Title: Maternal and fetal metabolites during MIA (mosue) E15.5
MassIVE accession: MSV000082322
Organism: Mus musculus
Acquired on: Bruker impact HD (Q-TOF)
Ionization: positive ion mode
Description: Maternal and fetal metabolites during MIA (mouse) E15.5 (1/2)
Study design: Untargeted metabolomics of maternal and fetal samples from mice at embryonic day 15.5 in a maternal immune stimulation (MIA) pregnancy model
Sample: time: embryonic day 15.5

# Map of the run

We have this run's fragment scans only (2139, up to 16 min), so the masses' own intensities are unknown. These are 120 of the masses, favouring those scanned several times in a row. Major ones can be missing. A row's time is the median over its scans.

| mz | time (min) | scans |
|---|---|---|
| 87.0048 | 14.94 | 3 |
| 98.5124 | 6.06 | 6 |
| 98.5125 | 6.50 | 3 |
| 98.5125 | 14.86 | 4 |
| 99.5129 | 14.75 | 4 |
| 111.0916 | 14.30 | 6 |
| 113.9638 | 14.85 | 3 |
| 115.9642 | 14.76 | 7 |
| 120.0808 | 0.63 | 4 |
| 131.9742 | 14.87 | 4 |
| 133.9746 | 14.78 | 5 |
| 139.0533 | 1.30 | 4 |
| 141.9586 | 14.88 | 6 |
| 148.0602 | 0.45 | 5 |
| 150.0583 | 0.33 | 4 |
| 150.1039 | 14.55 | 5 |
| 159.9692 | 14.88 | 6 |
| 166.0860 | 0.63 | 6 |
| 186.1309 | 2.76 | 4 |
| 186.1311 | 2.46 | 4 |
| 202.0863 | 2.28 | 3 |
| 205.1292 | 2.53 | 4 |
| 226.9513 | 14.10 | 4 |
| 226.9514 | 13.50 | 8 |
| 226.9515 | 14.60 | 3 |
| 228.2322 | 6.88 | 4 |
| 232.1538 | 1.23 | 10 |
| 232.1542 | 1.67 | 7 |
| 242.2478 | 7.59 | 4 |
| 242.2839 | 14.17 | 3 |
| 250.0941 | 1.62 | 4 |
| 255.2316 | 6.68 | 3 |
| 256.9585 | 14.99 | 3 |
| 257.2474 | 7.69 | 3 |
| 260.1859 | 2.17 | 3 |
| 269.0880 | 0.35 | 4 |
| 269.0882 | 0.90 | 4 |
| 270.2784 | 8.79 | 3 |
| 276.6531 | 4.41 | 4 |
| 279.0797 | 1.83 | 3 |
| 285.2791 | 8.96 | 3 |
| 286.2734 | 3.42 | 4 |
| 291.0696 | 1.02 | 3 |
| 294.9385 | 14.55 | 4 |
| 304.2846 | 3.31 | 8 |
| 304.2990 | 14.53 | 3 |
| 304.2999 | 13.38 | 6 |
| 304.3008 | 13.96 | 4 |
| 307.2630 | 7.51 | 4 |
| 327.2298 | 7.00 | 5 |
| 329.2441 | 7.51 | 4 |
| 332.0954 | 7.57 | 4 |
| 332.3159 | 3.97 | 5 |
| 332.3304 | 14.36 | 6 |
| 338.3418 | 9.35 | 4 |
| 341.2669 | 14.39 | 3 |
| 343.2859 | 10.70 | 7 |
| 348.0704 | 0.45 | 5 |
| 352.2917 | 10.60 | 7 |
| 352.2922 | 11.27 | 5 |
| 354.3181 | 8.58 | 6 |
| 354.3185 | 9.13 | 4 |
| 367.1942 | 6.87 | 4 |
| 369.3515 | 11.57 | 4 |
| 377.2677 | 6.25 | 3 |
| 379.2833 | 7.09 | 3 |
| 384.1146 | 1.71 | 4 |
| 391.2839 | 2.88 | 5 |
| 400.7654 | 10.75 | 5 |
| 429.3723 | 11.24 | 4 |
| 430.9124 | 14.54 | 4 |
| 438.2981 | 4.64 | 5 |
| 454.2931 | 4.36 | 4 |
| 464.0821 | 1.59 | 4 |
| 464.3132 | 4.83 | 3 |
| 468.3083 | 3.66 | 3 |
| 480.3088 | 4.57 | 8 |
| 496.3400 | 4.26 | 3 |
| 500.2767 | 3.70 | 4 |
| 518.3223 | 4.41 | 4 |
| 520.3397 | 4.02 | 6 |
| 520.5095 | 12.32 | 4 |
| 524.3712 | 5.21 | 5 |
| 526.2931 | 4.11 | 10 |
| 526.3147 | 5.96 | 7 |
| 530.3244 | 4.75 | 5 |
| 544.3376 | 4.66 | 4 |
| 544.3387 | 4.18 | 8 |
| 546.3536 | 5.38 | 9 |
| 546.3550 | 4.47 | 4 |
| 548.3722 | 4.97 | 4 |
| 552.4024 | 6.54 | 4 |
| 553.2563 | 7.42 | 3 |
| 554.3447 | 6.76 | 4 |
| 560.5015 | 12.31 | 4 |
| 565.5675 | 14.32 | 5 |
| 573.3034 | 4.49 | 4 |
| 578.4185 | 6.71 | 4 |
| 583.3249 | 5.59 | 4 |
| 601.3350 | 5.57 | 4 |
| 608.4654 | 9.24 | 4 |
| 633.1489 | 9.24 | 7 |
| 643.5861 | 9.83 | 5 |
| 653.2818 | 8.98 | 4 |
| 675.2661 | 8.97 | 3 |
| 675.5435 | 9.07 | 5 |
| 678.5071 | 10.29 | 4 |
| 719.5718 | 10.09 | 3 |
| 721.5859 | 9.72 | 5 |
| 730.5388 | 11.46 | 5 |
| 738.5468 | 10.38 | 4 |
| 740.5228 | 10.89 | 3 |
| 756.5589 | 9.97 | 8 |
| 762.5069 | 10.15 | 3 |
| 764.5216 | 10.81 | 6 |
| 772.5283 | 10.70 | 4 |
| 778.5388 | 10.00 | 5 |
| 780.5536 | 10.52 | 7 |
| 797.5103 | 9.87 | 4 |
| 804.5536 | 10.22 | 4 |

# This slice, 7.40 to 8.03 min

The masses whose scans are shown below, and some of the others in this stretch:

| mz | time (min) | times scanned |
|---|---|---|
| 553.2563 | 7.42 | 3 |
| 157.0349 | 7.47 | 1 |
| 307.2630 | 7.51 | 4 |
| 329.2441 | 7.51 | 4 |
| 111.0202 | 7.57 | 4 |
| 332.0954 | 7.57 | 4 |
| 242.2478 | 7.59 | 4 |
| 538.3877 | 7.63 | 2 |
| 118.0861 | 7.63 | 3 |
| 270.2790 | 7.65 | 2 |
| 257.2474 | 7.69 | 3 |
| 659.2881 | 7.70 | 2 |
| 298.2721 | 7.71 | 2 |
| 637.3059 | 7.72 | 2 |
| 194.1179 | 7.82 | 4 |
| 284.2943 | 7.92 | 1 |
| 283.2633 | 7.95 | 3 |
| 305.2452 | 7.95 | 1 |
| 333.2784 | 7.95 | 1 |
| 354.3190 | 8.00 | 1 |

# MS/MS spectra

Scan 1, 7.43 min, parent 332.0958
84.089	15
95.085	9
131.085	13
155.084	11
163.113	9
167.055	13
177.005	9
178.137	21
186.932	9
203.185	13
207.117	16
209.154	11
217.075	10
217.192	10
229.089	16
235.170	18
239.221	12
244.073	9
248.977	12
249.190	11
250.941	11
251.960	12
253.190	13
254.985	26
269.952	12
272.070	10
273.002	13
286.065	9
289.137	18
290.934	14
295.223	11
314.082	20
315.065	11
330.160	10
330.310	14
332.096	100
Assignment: Tentative composition C11H19NNaO9+. The call may need more than this one scan.

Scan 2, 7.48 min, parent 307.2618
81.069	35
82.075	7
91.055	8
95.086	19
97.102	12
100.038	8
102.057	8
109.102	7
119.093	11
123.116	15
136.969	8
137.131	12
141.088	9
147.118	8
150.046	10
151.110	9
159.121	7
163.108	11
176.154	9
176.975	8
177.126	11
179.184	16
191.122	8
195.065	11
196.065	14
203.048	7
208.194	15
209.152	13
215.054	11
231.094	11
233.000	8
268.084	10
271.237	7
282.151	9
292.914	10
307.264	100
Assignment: Tentative composition C20H35O2+.

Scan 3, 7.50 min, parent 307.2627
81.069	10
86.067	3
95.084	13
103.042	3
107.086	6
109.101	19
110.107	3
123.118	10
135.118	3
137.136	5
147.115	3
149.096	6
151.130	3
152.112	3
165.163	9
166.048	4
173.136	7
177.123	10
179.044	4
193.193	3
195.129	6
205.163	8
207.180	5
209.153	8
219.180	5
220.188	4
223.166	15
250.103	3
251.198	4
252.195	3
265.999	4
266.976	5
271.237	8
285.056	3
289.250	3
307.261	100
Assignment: The ion is C20H35O2+.

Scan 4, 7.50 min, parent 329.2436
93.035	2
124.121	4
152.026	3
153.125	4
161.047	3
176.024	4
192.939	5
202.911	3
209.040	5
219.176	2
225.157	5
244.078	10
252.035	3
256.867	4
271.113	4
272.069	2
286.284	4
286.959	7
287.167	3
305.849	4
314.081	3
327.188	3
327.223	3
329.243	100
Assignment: The ion is C20H34NaO2+. Another ion of the same compound would help confirm this.

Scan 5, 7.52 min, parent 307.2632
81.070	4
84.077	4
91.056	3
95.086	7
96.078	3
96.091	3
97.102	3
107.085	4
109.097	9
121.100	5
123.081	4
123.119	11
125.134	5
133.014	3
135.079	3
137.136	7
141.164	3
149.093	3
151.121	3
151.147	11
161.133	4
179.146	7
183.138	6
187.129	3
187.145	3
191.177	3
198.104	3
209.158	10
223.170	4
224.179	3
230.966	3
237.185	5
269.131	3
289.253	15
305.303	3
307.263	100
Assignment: The ion is C20H35O2+.

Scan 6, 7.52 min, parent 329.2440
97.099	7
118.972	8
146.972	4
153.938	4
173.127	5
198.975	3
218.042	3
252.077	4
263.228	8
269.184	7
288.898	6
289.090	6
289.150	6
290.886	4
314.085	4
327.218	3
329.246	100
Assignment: The ion is C20H34NaO2+. Another ion of the same compound would help confirm this.

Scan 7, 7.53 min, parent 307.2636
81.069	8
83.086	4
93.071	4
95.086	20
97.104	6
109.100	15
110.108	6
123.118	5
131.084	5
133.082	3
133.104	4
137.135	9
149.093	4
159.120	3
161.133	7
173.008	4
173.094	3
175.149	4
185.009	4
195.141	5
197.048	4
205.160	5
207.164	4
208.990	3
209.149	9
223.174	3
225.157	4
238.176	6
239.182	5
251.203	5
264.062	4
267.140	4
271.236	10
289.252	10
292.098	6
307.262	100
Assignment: The ion is C20H35O2+.

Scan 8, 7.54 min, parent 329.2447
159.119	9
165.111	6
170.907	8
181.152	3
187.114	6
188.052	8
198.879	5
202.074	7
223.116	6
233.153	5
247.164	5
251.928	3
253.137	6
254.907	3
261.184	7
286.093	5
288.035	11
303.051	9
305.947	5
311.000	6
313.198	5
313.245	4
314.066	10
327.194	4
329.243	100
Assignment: The ion is C20H34NaO2+. Another ion of the same compound would help confirm this.

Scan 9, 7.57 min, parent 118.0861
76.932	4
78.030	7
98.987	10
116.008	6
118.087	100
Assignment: The ion is C5H12NO2+.

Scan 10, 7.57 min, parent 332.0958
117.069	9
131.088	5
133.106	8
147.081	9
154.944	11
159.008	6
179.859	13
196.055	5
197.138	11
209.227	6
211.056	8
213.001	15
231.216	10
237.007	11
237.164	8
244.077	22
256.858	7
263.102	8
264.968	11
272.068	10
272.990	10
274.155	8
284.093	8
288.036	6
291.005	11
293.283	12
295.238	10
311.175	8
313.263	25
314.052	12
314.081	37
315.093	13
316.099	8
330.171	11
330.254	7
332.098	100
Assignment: Neutral losses: CH4S to 284.093. Low-mass fragments fit 117.069 C9H9+.

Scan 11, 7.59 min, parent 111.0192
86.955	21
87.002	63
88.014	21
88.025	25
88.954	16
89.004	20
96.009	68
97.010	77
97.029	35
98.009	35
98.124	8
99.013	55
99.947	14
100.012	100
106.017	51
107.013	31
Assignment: Low-mass fragments fit 96.009 C4H2NO2+.

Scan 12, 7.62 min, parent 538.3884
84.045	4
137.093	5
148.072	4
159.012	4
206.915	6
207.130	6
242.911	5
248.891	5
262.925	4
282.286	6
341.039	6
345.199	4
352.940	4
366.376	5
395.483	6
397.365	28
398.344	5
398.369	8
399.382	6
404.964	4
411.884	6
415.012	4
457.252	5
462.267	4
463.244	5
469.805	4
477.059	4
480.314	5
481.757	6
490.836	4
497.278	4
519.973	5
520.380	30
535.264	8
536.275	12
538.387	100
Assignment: LPE 22:0, C27H56NO7P, [M+H]+; lysophosphatidylethanolamine by its class-specific fragments.
Peaks: 397.365 = C25H49O3+ (C2H8NO4P lost); 399.382 = C25H51O3+ (C2H6NO4P lost); 538.387 = C27H57NO7P+ precursor

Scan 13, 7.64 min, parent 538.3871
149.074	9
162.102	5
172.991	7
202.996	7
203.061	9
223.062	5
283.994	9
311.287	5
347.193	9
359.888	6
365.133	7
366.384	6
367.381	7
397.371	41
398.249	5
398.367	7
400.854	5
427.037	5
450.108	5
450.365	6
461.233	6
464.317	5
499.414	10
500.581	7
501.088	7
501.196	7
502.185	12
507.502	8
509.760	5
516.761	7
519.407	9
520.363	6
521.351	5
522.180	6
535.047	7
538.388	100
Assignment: Tentative composition C27H57NO7P+.

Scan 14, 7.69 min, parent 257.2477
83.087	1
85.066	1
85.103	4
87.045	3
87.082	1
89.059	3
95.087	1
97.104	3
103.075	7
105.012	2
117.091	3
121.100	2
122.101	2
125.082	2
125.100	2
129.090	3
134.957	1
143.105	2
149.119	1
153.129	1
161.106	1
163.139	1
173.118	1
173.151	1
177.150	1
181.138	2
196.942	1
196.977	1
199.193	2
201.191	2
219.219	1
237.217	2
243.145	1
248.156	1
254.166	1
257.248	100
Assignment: The ion is C16H33O2+.

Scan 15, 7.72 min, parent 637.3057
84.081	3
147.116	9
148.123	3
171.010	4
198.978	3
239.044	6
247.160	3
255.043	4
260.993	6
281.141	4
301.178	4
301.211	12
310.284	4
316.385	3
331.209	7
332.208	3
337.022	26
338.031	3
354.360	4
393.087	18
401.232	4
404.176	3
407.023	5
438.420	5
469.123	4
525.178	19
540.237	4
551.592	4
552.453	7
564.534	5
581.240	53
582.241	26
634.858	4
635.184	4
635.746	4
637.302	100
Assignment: Neutral losses: C4H8 to 581.240. Low-mass fragments fit 147.116 C11H15+, 84.081 C5H10N+. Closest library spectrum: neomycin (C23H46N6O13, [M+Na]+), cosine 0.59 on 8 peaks; too weak to name it.

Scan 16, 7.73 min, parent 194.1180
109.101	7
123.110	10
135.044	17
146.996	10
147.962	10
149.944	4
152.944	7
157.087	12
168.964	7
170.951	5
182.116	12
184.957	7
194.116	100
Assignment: Tentative composition C11H16NO2+.

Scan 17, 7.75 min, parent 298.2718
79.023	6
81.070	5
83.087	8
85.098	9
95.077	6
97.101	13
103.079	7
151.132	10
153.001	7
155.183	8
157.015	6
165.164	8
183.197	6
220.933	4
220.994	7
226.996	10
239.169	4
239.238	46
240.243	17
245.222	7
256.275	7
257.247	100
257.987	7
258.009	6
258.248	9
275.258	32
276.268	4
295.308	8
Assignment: The ion is C18H36NO2+. (p = 0.95).
Peaks: 81.070 = C6H9+; 97.101 = C7H13+; 165.164 = C12H21+ (C6H15NO2 lost); 239.238 = C16H31O+ (C2H5NO lost); 257.247 = C16H33O2+ (C2H3N lost)

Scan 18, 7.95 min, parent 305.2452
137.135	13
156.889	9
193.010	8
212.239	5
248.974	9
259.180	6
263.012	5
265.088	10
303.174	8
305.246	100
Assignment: The ion is C18H34NaO2+. Another ion of the same compound would help confirm this.

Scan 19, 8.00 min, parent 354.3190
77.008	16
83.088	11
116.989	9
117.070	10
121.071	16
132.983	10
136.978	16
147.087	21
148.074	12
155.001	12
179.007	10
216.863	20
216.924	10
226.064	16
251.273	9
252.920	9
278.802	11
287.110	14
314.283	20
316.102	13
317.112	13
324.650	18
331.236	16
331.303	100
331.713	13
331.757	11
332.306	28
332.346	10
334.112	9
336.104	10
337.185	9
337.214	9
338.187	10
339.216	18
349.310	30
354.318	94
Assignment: Low-mass fragments fit 117.070 C9H9+.

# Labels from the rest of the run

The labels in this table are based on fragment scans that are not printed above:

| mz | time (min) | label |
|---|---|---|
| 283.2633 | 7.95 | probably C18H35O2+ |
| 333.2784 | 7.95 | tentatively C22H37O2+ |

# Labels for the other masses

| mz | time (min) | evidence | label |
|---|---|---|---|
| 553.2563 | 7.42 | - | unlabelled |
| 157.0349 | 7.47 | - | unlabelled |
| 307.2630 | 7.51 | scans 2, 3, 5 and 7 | tentatively C20H35O2+ |
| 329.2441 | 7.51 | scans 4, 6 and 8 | probably C20H34NaO2+ |
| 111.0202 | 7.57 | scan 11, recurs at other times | unlabelled (perhaps background, or a peak's tail) |
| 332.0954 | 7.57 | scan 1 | tentatively C11H19NNaO9+ |
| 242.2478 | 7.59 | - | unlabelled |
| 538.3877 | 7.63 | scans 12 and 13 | LPE 22:0, C27H56NO7P [M+H]+ |
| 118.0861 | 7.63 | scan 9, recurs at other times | probably C5H12NO2+ (perhaps background, or a peak's tail) |
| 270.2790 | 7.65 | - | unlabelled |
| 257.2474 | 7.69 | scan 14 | probably C16H33O2+ |
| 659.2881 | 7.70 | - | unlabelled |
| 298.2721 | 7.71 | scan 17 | C18H36NO2+ |
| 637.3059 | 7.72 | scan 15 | unlabelled |
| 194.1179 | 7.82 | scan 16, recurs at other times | tentatively C11H16NO2+ (perhaps background, or a peak's tail) |
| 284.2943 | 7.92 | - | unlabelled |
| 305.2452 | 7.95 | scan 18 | probably C18H34NaO2+ |
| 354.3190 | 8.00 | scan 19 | unlabelled |